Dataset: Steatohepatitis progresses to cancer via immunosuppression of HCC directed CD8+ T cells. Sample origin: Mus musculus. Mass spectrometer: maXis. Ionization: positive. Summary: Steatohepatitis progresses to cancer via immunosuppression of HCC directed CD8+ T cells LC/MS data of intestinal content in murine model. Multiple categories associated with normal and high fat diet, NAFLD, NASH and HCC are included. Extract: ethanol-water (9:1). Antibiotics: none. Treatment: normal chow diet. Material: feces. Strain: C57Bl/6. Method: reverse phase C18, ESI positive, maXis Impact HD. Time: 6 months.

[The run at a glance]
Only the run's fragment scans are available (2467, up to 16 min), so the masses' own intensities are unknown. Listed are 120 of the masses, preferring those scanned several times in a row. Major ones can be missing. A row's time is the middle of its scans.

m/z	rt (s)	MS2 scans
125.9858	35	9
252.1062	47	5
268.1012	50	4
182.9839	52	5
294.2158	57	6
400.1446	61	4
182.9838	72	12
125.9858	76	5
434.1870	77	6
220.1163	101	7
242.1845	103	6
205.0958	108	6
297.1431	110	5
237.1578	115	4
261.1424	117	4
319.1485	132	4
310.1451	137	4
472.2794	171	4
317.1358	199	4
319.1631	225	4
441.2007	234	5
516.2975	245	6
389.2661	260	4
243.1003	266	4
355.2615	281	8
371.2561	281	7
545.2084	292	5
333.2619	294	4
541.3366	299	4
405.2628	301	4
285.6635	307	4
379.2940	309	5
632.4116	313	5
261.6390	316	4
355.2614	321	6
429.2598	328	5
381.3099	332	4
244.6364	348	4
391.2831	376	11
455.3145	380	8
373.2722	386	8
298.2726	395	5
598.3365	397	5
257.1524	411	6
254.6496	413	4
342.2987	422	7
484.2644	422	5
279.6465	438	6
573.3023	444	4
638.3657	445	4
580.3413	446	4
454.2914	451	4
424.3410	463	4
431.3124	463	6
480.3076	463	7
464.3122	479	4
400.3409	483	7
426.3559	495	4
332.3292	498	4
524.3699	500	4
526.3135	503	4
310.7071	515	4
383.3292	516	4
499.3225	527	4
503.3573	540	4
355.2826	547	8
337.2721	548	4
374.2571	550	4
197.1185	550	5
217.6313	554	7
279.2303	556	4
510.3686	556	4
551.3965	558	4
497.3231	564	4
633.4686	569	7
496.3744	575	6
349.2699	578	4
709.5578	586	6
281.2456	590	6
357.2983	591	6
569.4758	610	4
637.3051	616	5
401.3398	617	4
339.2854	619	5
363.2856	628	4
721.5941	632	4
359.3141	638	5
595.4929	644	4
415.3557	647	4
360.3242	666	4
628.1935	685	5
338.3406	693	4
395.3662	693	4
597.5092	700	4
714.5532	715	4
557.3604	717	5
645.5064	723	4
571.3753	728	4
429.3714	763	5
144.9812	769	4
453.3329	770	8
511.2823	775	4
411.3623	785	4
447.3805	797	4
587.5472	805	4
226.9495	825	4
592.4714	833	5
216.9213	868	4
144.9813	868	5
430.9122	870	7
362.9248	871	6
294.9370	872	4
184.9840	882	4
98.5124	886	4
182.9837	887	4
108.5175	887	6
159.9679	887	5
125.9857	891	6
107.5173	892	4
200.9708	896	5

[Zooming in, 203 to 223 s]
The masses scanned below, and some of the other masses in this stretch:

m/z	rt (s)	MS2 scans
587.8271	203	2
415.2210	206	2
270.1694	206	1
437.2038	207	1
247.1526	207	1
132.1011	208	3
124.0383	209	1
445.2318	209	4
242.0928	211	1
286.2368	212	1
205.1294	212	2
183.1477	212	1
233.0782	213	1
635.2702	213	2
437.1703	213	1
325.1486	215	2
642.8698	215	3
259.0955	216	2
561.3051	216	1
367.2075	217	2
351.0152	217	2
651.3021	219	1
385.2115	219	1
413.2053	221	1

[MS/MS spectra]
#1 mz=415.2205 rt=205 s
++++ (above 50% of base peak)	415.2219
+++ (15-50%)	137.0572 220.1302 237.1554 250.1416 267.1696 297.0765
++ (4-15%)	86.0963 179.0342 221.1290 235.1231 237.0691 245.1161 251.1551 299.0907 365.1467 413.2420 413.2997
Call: Ion C23H31N2O5+, likely [M+H]+ of C23H30N2O5; structure open. Estimated probability 0.93. Class: Phenols. A better scan would help confirm this.
Peaks: 86.0963 C5H12N+ | 137.0572 C8H9O2+ | 179.0342 C9H7O4+ | 220.1302 C13H18NO2+ | 235.1231 C16H15N2+ | 245.1161 C15H17O3+ | 250.1416 C14H20NO3+ | 251.1551 C17H19N2+ | 267.1696 C14H23N2O3+ | 299.0907 C17H15O5+ | 415.2219 precursor
Ranked candidates for C23H30N2O5 [M+H]+: COc1cc(CCC(=O)NCCCCNC(=O)CCc2ccc(O)cc2)ccc1O (in silico): 0.18 | other: 0.82

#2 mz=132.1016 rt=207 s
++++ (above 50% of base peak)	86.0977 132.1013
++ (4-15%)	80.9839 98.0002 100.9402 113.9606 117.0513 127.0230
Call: Ion C6H14NO2+, likely [M+H]+ of C6H13NO2; structure open. Estimated probability 0.99. Class: Carboxylic acids and derivatives.
Peaks: 86.0977 C5H12N+ | 132.1013 precursor
Ranked candidates for C6H13NO2 [M+H]+: Isoleucine, CCC(C)C(N)C(=O)O: 0.21 | Leucine, CC(C)CC(N)C(=O)O: 0.05 | other: 0.74

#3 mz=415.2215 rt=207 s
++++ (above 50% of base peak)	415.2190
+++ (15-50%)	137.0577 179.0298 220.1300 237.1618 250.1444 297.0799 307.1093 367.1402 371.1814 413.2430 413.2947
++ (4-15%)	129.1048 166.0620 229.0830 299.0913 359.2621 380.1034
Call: Composition C23H31N2O5+; not identified further. A better scan would help confirm this.

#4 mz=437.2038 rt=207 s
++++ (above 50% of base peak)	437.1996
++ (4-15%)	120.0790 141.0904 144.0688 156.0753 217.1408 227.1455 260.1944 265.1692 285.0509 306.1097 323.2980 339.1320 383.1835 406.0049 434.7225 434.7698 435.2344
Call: Comes out with scan 1, and the two masses fit one molecule, C23H30N2O5, as [M+H]+ there and [M+Na]+ here. That would make the ion C23H30N2NaO5+.
Peaks: 141.0904 C8H13O2+ | 217.1408 C11H21O4+ | 306.1097 C17H17NNaO3+ | 437.1996 precursor

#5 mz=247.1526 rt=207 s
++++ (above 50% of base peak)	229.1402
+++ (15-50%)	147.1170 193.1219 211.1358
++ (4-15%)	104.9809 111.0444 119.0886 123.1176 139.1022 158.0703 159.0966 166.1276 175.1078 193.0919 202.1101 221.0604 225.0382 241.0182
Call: Tentative composition C12H23O5+. A better scan would help confirm this. Estimated probability 0.79.
Peaks: 104.9809 C2HO5+ | 111.0444 C6H7O2+ | 123.1176 C9H15+ | 147.1170 C11H15+ | 193.1219 C12H17O2+ | 229.1402 C12H21O4+

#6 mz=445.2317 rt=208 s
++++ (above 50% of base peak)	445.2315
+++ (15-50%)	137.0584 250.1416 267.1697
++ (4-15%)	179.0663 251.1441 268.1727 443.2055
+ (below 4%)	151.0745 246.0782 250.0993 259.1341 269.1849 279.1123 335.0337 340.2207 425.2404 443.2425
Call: [M+H]+ of C24H32N2O6; best candidate, uncertain: JBIR-94, COc1cc(CCC(=O)NCCCCNC(=O)CCc2ccc(O)c(OC)c2)ccc1O. Estimated probability 0.63. Class: Phenols.
Peaks: 137.0584 C8H9O2+ | 151.0745 C9H11O2+ | 179.0663 C5H11N2O5+ | 250.1416 C14H20NO3+ | 259.1341 C16H19O3+ | 267.1697 C14H23N2O3+ | 269.1849 C14H25N2O3+ | 445.2315 precursor
Ranked candidates for C24H32N2O6 [M+H]+: JBIR-94, COc1cc(CCC(=O)NCCCCNC(=O)CCc2ccc(O)c(OC)c2)ccc1O: 0.63 | other: 0.37

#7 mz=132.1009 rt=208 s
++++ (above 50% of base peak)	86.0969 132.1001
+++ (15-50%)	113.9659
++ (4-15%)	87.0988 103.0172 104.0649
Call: [M+H]+ of C6H13NO2; a weak lead is Leucine, CC(C)CC(N)C(=O)O or something close to it. Estimated probability 0.61. Class: Carboxylic acids and derivatives.
Peaks: 86.0969 C5H12N+ | 132.1001 precursor

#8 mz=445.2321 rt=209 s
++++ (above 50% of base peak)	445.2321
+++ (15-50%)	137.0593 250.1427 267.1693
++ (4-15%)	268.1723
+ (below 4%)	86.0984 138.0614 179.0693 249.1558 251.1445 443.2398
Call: [M+H]+ of C24H32N2O6; best candidate, uncertain: JBIR-94, COc1cc(CCC(=O)NCCCCNC(=O)CCc2ccc(O)c(OC)c2)ccc1O. Estimated probability 0.67. Class: Phenols.
Peaks: 137.0593 C8H9O2+ | 179.0693 C10H11O3+ | 250.1427 C14H20NO3+ | 267.1693 C14H23N2O3+ | 445.2321 precursor
Ranked candidates for C24H32N2O6 [M+H]+: JBIR-94, COc1cc(CCC(=O)NCCCCNC(=O)CCc2ccc(O)c(OC)c2)ccc1O: 0.67 | other: 0.33

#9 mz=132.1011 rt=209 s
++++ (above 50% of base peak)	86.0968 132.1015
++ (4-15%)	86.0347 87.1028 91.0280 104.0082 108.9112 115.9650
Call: [M+H]+ of C6H13NO2; a weak lead is Leucine, CC(C)CC(N)C(=O)O or something close to it. Estimated probability 0.51. Class: Carboxylic acids and derivatives.
Peaks: 86.0968 C5H12N+ | 132.1015 precursor

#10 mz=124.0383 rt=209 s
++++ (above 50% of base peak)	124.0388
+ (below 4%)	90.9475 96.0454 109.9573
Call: Tentative composition C6H6NO2+.

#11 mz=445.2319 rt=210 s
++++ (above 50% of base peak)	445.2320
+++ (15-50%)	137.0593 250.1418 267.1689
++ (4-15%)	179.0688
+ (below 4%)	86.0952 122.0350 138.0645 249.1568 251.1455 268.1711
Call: [M+H]+ of C24H32N2O6; best candidate, uncertain: JBIR-94, COc1cc(CCC(=O)NCCCCNC(=O)CCc2ccc(O)c(OC)c2)ccc1O. Estimated probability 0.67.
Peaks: 137.0593 C8H9O2+ | 179.0688 C10H11O3+ | 249.1568 C14H21N2O2+ | 250.1418 C14H20NO3+ | 267.1689 C14H23N2O3+ | 445.2320 precursor
Ranked candidates for C24H32N2O6 [M+H]+: JBIR-94, COc1cc(CCC(=O)NCCCCNC(=O)CCc2ccc(O)c(OC)c2)ccc1O: 0.67 | other: 0.33

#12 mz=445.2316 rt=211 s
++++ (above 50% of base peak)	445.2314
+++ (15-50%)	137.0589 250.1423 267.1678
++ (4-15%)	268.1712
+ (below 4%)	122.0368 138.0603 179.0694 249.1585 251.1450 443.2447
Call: [M+H]+ of C24H32N2O6; best candidate, uncertain: JBIR-94, COc1cc(CCC(=O)NCCCCNC(=O)CCc2ccc(O)c(OC)c2)ccc1O. Estimated probability 0.66.
Peaks: 137.0589 C8H9O2+ | 179.0694 C10H11O3+ | 249.1585 C14H21N2O2+ | 250.1423 C14H20NO3+ | 267.1678 C14H23N2O3+ | 445.2314 precursor
Ranked candidates for C24H32N2O6 [M+H]+: JBIR-94, COc1cc(CCC(=O)NCCCCNC(=O)CCc2ccc(O)c(OC)c2)ccc1O: 0.66 | other: 0.34

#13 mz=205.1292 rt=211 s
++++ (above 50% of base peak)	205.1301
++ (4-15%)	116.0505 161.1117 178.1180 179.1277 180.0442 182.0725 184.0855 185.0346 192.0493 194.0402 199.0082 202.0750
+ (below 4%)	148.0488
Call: Tentative composition C10H18N2NaO+. A better scan would help confirm this.

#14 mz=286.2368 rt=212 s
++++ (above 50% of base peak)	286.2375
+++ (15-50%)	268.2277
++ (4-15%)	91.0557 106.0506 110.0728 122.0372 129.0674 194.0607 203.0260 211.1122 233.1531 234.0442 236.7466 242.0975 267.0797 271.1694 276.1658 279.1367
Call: Tentative composition C16H32NO3+.

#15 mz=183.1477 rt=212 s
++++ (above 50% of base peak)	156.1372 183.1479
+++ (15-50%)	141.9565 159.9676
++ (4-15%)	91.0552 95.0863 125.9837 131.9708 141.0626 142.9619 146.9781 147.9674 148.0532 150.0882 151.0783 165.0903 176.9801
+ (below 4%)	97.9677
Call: Ion C10H19N2O+, likely [M+H]+ of C10H18N2O; structure open. Estimated probability 0.71.
Peaks: 91.0552 C7H7+ | 95.0863 C7H11+ | 156.1372 C9H18NO+ | 183.1479 precursor

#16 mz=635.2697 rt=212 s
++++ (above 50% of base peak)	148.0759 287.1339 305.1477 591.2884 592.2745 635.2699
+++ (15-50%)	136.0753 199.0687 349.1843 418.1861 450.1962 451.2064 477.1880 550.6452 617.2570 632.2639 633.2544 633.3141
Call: Ion C33H39N4O9+, likely [M+H]+ of C33H38N4O9; structure open. A better scan would help confirm this. Estimated probability 0.78.
Peaks: 136.0753 C8H10NO+ | 148.0759 C9H10NO+ | 199.0687 C8H11N2O4+ | 305.1477 C16H21N2O4+ | 418.1861 C22H28NO7+ | 450.1962 C25H28N3O5+ | 617.2570 C33H37N4O8+ | 635.2699 precursor

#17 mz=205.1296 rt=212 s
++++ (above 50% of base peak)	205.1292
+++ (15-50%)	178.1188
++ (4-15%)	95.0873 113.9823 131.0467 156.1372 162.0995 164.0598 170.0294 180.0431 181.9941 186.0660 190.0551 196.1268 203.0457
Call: Comes out with scan 15, and the two masses fit one molecule, C10H18N2O, as [M+H]+ there and [M+Na]+ here. So this ion is probably C10H18N2NaO+.

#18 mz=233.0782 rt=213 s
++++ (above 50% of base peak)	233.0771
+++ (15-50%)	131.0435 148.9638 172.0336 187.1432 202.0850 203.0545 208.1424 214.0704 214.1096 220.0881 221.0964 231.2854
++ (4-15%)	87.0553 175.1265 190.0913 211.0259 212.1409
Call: Tentative composition C11H14NaO4+. This ion alone may not settle the call. Much of the strong signal is not assigned to this ion.

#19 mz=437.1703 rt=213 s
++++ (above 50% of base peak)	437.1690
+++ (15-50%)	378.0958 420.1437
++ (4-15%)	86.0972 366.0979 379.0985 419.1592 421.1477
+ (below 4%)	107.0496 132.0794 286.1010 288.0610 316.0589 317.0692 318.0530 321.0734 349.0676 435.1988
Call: Neutral losses: NH3 to 420.1437, H2O to 419.1592, C3H9N to 378.0958. Ranked ion formulas (unconfirmed): C24H25N2O6+, score 0.59; C16H29N4O8S+, score 0.21. If C24H25N2O6+: fragment formulas: 420.1437 C24H22NO6+, 419.1592 C24H23N2O5+, 378.0958 C21H16NO6+, 349.0676 C20H13O6+, 321.0734 C19H13O5+, 132.0794 C9H10N+, 107.0496 C7H7O+, 86.0972 C5H12N+. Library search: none.

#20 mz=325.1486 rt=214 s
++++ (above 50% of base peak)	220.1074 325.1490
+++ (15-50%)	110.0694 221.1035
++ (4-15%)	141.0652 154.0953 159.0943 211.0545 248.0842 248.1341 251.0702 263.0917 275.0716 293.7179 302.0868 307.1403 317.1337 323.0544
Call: Neutral losses: H2O to 307.1403. Ranked ion formulas (unconfirmed): C14H21N4O5+, score 0.09. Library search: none.

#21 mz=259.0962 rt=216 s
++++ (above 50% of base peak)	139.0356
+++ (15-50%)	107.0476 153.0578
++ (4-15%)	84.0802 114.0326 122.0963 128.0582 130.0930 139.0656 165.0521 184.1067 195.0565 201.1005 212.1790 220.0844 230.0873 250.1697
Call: Low-mass fragments fit 122.0963 C8H12N+, 84.0802 C5H10N+. Formula: undetermined. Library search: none.

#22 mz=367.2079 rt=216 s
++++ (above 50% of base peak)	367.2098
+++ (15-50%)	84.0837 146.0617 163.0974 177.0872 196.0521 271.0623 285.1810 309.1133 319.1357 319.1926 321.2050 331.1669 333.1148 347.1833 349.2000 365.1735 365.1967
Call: Tentative composition C20H31O6+. A better scan would help confirm this. Much of the strong signal is not assigned to this ion.

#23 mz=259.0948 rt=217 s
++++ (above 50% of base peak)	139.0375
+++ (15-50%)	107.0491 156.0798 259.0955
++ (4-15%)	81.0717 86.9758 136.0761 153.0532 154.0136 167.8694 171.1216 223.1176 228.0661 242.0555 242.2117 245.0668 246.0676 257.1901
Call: Tentative composition C15H15O4+. Estimated probability 0.66.
Peaks: 107.0491 C7H7O+ | 139.0375 C7H7O3+ | 153.0532 C8H9O3+ | 259.0955 precursor

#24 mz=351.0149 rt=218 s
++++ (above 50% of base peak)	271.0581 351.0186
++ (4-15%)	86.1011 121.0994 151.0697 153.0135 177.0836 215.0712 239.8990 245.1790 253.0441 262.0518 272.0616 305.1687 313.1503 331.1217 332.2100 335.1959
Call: Tentative composition C15H11O8S+. A better scan would help confirm this. Estimated probability 0.78.
Peaks: 215.0712 C13H11O3+ | 271.0581 C15H11O5+ | 351.0186 precursor

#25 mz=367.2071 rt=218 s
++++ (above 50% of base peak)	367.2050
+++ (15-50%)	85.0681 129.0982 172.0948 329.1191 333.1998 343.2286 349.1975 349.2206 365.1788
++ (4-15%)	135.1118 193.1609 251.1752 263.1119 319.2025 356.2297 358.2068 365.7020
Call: Tentative composition C20H31O6+. A better scan would help confirm this. Much of the strong signal is not assigned to this ion.

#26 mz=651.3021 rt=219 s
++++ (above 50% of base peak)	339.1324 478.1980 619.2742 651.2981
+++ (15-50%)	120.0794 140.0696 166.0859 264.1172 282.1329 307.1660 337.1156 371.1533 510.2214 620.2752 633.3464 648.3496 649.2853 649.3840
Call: Tentative composition C34H43N4O9+. A better scan would help confirm this. Estimated probability 0.65.
Peaks: 120.0794 C8H10N+ | 140.0696 C7H10NO2+ | 166.0859 C9H12NO2+ | 264.1172 C9H18N3O6+ | 282.1329 C14H20NO5+ | 371.1533 C15H23N4O7+ | 619.2742 C33H39N4O8+ | 651.2981 precursor

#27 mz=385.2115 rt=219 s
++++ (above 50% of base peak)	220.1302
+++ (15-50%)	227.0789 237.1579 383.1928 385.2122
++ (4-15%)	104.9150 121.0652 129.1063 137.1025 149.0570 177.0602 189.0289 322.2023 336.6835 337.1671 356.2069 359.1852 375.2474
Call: Composition C22H29N2O4+; not identified further. A better scan would help confirm this. Estimated probability 0.90.
Peaks: 121.0652 C8H9O+ | 149.0570 C9H9O2+ | 189.0289 C9H5N2O3+ | 220.1302 C13H18NO2+ | 227.0789 C13H11N2O2+ | 237.1579 C13H21N2O2+ | 385.2122 precursor

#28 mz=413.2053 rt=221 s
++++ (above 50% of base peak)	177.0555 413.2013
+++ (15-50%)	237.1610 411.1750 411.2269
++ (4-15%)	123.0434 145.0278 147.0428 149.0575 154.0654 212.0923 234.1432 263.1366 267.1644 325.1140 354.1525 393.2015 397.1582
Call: Tentative composition C23H29N2O5+. Estimated probability 0.59.
Peaks: 123.0434 C7H7O2+ | 145.0278 C9H5O2+ | 147.0428 C9H7O2+ | 149.0575 C9H9O2+ | 154.0654 C11H8N+ | 177.0555 C10H9O3+ | 212.0923 C10H14NO4+ | 263.1366 C14H19N2O3+ | 325.1140 C18H17N2O4+ | 413.2013 precursor

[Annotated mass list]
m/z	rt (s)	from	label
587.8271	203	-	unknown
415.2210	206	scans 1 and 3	probably C23H30N2O5 [M+H]+
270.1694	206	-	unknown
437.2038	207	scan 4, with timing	probably [M+Na]+ of the molecule that gives 415.2210 (C23H30N2O5)
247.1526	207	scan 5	tentatively C12H23O5+
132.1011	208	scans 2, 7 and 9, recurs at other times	tentatively Leucine or an isomer, C6H13NO2 [M+H]+ (perhaps background, or a peak's tail)
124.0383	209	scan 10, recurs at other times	tentatively C6H6NO2+ (perhaps background, or a peak's tail)
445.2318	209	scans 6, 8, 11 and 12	tentatively JBIR-94, C24H32N2O6 [M+H]+
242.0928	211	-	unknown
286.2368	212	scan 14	tentatively C16H32NO3+
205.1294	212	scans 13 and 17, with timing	probably [M+Na]+ of the molecule that gives 183.1477 (C10H18N2O)
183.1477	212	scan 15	probably C10H18N2O [M+H]+
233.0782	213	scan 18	tentatively C11H14NaO4+ (the spectrum may be mixed)
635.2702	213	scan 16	probably C33H38N4O9 [M+H]+
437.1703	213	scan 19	unknown
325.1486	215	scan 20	unknown
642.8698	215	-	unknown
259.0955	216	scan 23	tentatively C15H15O4+
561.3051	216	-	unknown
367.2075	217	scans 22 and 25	tentatively C20H31O6+ (the spectrum may be mixed)
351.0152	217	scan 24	tentatively C15H11O8S+
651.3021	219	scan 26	tentatively C34H43N4O9+
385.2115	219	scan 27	probably C22H29N2O4+
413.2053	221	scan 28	tentatively C23H29N2O5+

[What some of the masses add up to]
- At 206 s, 2 masses probably come from one molecule, C23H30N2O5: 415.2210 [M+H]+ and 437.2038 [M+Na]+.
- At 212 s, 2 masses probably come from one molecule, C10H18N2O: 183.1477 [M+H]+ and 205.1294 [M+Na]+.